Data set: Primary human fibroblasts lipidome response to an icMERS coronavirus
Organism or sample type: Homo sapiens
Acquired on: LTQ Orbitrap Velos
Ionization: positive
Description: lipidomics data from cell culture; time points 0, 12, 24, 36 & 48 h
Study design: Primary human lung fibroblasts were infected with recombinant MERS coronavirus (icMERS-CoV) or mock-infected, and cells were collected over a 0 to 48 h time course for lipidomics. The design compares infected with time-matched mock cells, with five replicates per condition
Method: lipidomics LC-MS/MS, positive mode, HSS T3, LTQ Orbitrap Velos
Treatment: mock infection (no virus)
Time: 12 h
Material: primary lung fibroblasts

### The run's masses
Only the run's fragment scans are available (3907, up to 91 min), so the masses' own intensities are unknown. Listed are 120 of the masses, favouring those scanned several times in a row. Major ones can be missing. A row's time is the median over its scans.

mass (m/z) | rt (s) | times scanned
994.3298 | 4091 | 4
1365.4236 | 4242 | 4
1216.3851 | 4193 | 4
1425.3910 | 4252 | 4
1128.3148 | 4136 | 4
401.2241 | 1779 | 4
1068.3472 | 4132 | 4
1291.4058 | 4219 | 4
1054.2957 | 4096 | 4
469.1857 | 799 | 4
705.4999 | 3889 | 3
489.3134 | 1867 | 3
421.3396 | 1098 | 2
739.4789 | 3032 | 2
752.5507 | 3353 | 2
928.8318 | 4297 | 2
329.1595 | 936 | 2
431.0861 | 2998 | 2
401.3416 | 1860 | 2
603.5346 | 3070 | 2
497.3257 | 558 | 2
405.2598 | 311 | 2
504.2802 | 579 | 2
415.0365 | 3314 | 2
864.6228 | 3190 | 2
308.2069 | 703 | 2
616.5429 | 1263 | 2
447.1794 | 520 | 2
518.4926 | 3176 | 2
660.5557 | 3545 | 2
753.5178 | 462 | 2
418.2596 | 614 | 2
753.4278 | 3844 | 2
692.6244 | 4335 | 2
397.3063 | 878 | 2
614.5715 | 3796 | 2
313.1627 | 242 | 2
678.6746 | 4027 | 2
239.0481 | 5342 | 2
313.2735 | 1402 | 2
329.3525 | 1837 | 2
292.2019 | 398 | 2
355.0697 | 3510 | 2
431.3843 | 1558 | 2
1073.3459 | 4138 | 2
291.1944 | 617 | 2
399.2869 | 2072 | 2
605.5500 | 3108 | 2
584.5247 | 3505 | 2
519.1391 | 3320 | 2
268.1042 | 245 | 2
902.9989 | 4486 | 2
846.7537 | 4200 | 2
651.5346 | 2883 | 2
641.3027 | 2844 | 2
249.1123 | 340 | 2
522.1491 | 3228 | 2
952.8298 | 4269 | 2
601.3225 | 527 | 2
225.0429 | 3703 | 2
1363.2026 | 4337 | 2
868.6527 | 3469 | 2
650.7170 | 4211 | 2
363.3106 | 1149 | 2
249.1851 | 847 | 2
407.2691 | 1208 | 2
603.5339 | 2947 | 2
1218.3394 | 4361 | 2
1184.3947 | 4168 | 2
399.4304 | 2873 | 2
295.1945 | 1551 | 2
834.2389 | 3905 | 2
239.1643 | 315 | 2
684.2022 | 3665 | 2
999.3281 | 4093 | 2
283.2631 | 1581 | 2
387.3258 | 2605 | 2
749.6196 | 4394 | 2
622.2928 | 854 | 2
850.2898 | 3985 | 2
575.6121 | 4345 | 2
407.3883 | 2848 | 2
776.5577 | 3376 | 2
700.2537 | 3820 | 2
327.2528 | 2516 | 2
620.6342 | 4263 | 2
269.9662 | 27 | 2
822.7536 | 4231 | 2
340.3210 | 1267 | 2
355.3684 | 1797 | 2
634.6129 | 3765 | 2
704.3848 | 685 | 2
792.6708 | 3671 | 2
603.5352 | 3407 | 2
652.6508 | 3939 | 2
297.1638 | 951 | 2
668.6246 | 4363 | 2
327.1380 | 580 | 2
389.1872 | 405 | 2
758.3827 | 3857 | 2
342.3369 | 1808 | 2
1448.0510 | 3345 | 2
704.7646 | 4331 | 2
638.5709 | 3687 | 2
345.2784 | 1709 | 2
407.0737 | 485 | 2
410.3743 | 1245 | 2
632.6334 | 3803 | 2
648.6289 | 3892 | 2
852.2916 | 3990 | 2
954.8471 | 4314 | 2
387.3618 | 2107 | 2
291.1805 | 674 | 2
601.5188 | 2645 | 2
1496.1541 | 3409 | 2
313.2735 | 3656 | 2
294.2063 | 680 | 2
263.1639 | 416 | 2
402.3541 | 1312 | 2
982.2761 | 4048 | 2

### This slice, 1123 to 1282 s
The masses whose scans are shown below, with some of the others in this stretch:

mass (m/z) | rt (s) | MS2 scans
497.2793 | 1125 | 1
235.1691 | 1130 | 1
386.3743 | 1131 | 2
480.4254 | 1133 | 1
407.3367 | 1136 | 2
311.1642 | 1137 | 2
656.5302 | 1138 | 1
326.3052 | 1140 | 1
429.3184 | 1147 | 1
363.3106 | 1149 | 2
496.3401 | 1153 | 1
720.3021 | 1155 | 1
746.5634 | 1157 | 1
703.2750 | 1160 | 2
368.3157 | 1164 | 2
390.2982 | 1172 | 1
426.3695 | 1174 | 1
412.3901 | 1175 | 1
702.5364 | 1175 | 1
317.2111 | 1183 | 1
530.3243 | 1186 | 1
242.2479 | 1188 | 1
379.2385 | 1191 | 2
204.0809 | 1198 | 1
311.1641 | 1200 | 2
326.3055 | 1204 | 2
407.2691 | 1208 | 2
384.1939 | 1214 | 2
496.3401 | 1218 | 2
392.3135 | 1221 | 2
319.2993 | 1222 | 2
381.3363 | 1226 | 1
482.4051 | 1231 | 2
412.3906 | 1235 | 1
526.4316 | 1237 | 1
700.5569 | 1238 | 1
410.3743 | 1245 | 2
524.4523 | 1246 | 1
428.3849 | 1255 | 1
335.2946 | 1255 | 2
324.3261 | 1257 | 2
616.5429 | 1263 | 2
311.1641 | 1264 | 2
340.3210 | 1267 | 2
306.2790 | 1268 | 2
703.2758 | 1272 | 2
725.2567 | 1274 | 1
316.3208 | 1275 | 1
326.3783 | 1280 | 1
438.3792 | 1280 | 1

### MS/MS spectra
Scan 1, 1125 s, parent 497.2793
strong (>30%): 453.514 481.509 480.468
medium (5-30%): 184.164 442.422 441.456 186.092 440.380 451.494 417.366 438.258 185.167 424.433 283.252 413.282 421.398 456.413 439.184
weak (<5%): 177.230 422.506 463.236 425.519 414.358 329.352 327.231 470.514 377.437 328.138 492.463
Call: Best ion formula, uncertain: C24H41N4O5S+. This scan alone may not settle the call. Much of the strong signal is not assigned to this ion.

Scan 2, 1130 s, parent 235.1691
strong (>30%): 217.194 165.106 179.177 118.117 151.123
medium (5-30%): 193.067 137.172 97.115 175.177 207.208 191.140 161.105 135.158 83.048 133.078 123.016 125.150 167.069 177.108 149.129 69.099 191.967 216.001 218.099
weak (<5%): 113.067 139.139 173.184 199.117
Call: Composition C15H23O2+; not identified further. This scan alone may not settle the call. Much of the strong signal is not assigned to this ion.

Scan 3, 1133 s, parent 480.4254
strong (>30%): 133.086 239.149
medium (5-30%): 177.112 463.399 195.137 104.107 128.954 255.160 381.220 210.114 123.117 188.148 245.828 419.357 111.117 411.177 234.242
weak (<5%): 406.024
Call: Tentatively 2-[2-[2-[2-(2-hexadecoxyethoxy)ethoxy]ethoxy]ethoxy]ethanol, CCCCCCCCCCCCCCCCOCCOCCOCCOCCOCCO or a related isomer (C26H54O6, [M+NH4]+). Estimated probability 0.52. Likely class: Organooxygen compounds.
Peaks: 463.399: C26H55O6+ | 239.149: C10H23O6+ | 195.137: C12H19O2+ | 123.117: C9H15+ | 111.117: C8H15+
Candidates for C26H54O6 [M+NH4]+, with the chance of each: 2-[2-[2-[2-(2-hexadecoxyethoxy)ethoxy]ethoxy]ethoxy]ethanol, CCCCCCCCCCCCCCCCOCCOCCOCCOCCOCCO: 30% | other: 70%

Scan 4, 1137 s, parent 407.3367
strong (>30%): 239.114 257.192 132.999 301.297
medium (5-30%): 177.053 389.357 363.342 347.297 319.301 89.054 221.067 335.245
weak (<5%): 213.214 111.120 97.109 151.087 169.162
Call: Composition C22H47O6+; not identified further. This scan alone may not settle the call. Much of the strong signal is not assigned to this ion.

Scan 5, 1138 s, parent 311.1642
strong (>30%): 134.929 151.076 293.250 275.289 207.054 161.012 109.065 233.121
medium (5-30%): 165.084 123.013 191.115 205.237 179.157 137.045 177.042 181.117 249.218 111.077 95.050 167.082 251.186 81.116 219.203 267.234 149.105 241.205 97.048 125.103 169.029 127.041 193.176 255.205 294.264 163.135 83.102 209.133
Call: Composition C20H23O3+; not identified further. This scan alone may not settle the call. Much of the strong signal is not assigned to this ion.

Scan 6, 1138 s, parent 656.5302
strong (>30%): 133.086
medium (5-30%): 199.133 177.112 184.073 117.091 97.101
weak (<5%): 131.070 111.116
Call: Tentatively CCCCCCCCCCCCCCCCOCCOCCOCCOCCOCCOCCOCCOCCOCCO or a related isomer (C34H70O10, [M+NH4]+). Estimated probability 0.52. Likely class: Organooxygen compounds.
Peaks: 199.133: C11H19O3+ | 117.091: C6H13O2+ | 97.101: C7H13+
Candidates for C34H70O10 [M+NH4]+, with the chance of each: CCCCCCCCCCCCCCCCOCCOCCOCCOCCOCCOCCOCCOCCOCCO: 36% | other: 64%

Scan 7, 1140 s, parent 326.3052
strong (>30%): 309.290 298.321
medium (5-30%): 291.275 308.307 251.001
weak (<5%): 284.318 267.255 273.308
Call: Composition C20H40NO2+; not identified further. Much of the strong signal is not assigned to this ion.

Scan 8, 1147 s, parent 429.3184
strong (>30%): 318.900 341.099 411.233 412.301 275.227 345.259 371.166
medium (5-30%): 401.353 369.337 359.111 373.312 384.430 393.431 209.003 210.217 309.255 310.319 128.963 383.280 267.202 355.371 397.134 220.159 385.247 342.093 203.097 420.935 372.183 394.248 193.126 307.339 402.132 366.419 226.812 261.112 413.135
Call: Best ion formula, uncertain: C22H46NaO6+. This ion alone may not settle the call.

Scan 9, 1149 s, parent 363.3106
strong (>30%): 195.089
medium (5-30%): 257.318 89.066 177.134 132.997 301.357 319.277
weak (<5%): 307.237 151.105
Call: Composition C20H43O5+; not identified further. This scan alone may not settle the call. Much of the strong signal is not assigned to this ion.

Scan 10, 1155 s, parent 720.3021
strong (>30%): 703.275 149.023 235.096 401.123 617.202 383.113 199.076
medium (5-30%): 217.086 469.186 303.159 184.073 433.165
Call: Best ion formula, uncertain: C39H46NO12+. Estimated probability 0.69.
Peaks: 703.275: C39H43O12+ | 617.202: C34H33O11+ | 469.186: C26H29O8+ | 433.165: C26H25O6+ | 401.123: C21H21O8+ | 383.113: C21H19O7+ | 303.159: C18H23O4+ | 235.096: C13H15O4+ | 217.086: C13H13O3+ | 199.076: C13H11O2+ | 149.023: C8H5O3+

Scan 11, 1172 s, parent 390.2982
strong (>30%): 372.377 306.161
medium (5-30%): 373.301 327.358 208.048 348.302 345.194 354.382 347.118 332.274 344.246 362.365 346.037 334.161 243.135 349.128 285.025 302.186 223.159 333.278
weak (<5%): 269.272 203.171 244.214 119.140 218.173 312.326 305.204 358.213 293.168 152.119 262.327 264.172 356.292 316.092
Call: Composition C22H41NNaO3+; not identified further. This ion alone may not settle the call.

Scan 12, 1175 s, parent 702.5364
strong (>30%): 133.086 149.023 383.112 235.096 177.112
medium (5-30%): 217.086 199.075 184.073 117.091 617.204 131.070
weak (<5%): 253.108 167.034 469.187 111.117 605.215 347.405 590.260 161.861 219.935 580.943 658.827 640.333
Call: Best ion formula, uncertain: C35H76NO12+. Estimated probability 0.65.
Peaks: 253.108: C13H17O5+ | 235.096: C13H15O4+ | 217.086: C13H13O3+ | 199.075: C13H11O2+ | 177.112: C8H17O4+ | 167.034: C8H7O4+ | 149.023: C8H5O3+ | 133.086: C6H13O3+ | 131.070: C6H11O3+ | 117.091: C6H13O2+
Candidates for C35H72O12 [M+NH4]+, with the chance of each: CCCCCCCCCCCCCOCCOCCOCCOCCOCCOCCOCCOCCOCCOCCOCCO: 10% | CC(C)CCCCCCCCCCOCCOCCOCCOCCOCCOCCOCCOCCOCCOCCOCCO: 7% | other: 83%

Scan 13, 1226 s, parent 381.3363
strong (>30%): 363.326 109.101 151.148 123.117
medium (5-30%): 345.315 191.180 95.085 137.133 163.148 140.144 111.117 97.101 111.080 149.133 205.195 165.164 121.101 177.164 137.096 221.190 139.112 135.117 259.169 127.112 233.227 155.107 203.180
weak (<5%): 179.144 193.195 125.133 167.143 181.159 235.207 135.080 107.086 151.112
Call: C24H45O3+; most likely C24H44O3 as [M+H]+. No structure assigned. Estimated probability 0.81.
Peaks: 363.326: C24H43O2+ | 345.315: C24H41O+ | 233.227: C17H29+ | 221.190: C15H25O+ | 205.195: C15H25+ | 203.180: C15H23+ | 193.195: C14H25+ | 191.180: C14H23+ | 179.144: C12H19O+ | 177.164: C13H21+ | 165.164: C12H21+ | 163.148: C12H19+ | 155.107: C9H15O2+ | 151.148: C11H19+ | 149.133: C11H17+ | 139.112: C9H15O+ | 137.133: C10H17+ | 137.096: C9H13O+ | 135.117: C10H15+ | 127.112: C8H15O+ | 125.133: C9H17+ | 123.117: C9H15+ | 121.101: C9H13+ | 111.117: C8H15+ | 111.080: C7H11O+ | 109.101: C8H13+ | 97.101: C7H13+ | 95.085: C7H11+

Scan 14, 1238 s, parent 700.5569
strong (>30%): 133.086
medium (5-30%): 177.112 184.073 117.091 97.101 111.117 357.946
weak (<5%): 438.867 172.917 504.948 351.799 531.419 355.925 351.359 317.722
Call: Tentatively CCCCCCCCCCCCCCCCOCCOCCOCCOCCOCCOCCOCCOCCOCCOCCO or a related isomer (C36H74O11, [M+NH4]+). Estimated probability 0.52. Likely class: Organooxygen compounds.
Peaks: 177.112: C8H17O4+ | 133.086: C6H13O3+ | 117.091: C6H13O2+ | 111.117: C8H15+ | 97.101: C7H13+
Candidates for C36H74O11 [M+NH4]+, with the chance of each: CCCCCCCCCCCCCCCCOCCOCCOCCOCCOCCOCCOCCOCCOCCOCCO: 30% | other: 70%

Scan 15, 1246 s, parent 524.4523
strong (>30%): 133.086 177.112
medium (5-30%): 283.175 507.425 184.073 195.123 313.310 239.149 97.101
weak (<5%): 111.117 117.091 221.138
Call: Tentatively CCCCCCCCCCCCCCCCOCCOCCOCCOCCOCCOCCO or a related isomer (C28H58O7, [M+NH4]+). Estimated probability 0.52. Likely class: Organooxygen compounds.
Peaks: 507.425: C28H59O7+ | 283.175: C12H27O7+ | 239.149: C10H23O6+ | 195.123: C8H19O5+ | 117.091: C6H13O2+ | 111.117: C8H15+ | 97.101: C7H13+
Candidates for C28H58O7 [M+NH4]+, with the chance of each: CCCCCCCCCCCCCCCCOCCOCCOCCOCCOCCOCCO: 29% | other: 71%

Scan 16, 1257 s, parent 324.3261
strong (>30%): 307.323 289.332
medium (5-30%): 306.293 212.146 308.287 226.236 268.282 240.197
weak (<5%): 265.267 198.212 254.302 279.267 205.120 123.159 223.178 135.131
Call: Best ion formula, uncertain: C21H42NO+. Estimated probability 0.72.

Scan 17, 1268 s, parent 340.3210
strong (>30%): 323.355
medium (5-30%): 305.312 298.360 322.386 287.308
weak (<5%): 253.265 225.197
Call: Best ion formula, uncertain: C21H42NO2+. Much of the strong signal is not assigned to this ion.

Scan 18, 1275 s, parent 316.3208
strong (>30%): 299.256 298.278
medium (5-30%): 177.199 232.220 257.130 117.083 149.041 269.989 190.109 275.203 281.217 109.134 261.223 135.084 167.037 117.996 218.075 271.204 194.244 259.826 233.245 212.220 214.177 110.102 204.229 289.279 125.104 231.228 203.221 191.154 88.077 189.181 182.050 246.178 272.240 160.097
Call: Best ion formula, uncertain: C19H42NO2+. Much of the strong signal is not assigned to this ion.

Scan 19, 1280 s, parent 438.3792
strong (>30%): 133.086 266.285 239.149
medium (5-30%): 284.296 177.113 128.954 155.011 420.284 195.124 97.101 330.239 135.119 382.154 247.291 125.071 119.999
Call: Best ion formula, uncertain: C23H52NO6+. This spectrum alone may not be enough to confirm it. Estimated probability 0.71.
Peaks: 239.149: C10H23O6+ | 97.101: C7H13+
Candidates for C23H48O6 [M+NH4]+, with the chance of each: 2-[2-[2-[2-(2-tridecoxyethoxy)ethoxy]ethoxy]ethoxy]ethanol, CCCCCCCCCCCCCOCCOCCOCCOCCOCCO: 29% | other: 71%

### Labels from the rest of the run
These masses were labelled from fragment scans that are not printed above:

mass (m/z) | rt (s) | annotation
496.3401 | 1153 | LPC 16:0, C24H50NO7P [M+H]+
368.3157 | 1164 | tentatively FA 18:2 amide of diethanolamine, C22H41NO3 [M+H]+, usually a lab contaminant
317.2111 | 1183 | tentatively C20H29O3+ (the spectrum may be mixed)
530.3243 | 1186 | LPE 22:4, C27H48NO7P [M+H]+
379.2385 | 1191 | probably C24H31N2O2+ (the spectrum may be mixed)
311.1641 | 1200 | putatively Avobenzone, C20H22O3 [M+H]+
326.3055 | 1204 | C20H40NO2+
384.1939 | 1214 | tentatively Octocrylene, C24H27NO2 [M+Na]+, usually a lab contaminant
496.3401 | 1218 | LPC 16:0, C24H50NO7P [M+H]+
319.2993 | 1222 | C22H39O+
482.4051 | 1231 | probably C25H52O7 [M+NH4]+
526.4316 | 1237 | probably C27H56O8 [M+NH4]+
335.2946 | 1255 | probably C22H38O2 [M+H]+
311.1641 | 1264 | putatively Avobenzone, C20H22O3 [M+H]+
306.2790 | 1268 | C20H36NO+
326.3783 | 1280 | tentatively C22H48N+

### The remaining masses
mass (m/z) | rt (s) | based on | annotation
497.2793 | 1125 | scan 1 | tentatively C24H41N4O5S+ (the spectrum may be mixed)
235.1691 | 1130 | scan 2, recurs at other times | probably C15H23O2+ (the spectrum may be mixed) (perhaps background, or a peak's tail)
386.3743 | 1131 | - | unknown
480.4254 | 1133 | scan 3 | tentatively 2-[2-[2-[2-(2-hexadecoxyethoxy)ethoxy]ethoxy]ethoxy]ethanol or an isomer, C26H54O6 [M+NH4]+, usually a lab contaminant
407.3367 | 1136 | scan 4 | probably C22H47O6+ (the spectrum may be mixed)
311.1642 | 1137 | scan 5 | probably C20H23O3+ (the spectrum may be mixed)
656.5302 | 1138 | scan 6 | tentatively CCCCCCCCCCCCCCCCOCCOCCOCCOCCOCCOCCOCCOCCOCCO or an isomer, C34H70O10 [M+NH4]+, usually a lab contaminant
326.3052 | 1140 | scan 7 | probably C20H40NO2+ (the spectrum may be mixed)
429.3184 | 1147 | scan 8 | tentatively C22H46NaO6+
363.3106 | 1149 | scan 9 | probably C20H43O5+ (the spectrum may be mixed)
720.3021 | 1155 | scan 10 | tentatively C39H46NO12+
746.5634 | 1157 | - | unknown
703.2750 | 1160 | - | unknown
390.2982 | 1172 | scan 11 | probably C22H41NNaO3+
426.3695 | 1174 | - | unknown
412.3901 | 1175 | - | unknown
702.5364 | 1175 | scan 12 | tentatively C35H76NO12+
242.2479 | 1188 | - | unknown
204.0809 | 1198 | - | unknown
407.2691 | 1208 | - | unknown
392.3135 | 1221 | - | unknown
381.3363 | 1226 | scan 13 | probably C24H44O3 [M+H]+
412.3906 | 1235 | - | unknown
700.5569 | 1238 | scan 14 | tentatively CCCCCCCCCCCCCCCCOCCOCCOCCOCCOCCOCCOCCOCCOCCOCCO or an isomer, C36H74O11 [M+NH4]+, usually a lab contaminant
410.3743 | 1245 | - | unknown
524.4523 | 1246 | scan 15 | tentatively CCCCCCCCCCCCCCCCOCCOCCOCCOCCOCCOCCO or an isomer, C28H58O7 [M+NH4]+, usually a lab contaminant
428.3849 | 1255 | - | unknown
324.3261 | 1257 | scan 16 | tentatively C21H42NO+
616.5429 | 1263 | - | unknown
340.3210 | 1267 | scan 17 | tentatively C21H42NO2+ (the spectrum may be mixed)
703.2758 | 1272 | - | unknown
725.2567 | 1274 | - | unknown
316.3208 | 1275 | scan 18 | tentatively C19H42NO2+ (the spectrum may be mixed)
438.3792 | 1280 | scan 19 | tentatively C23H52NO6+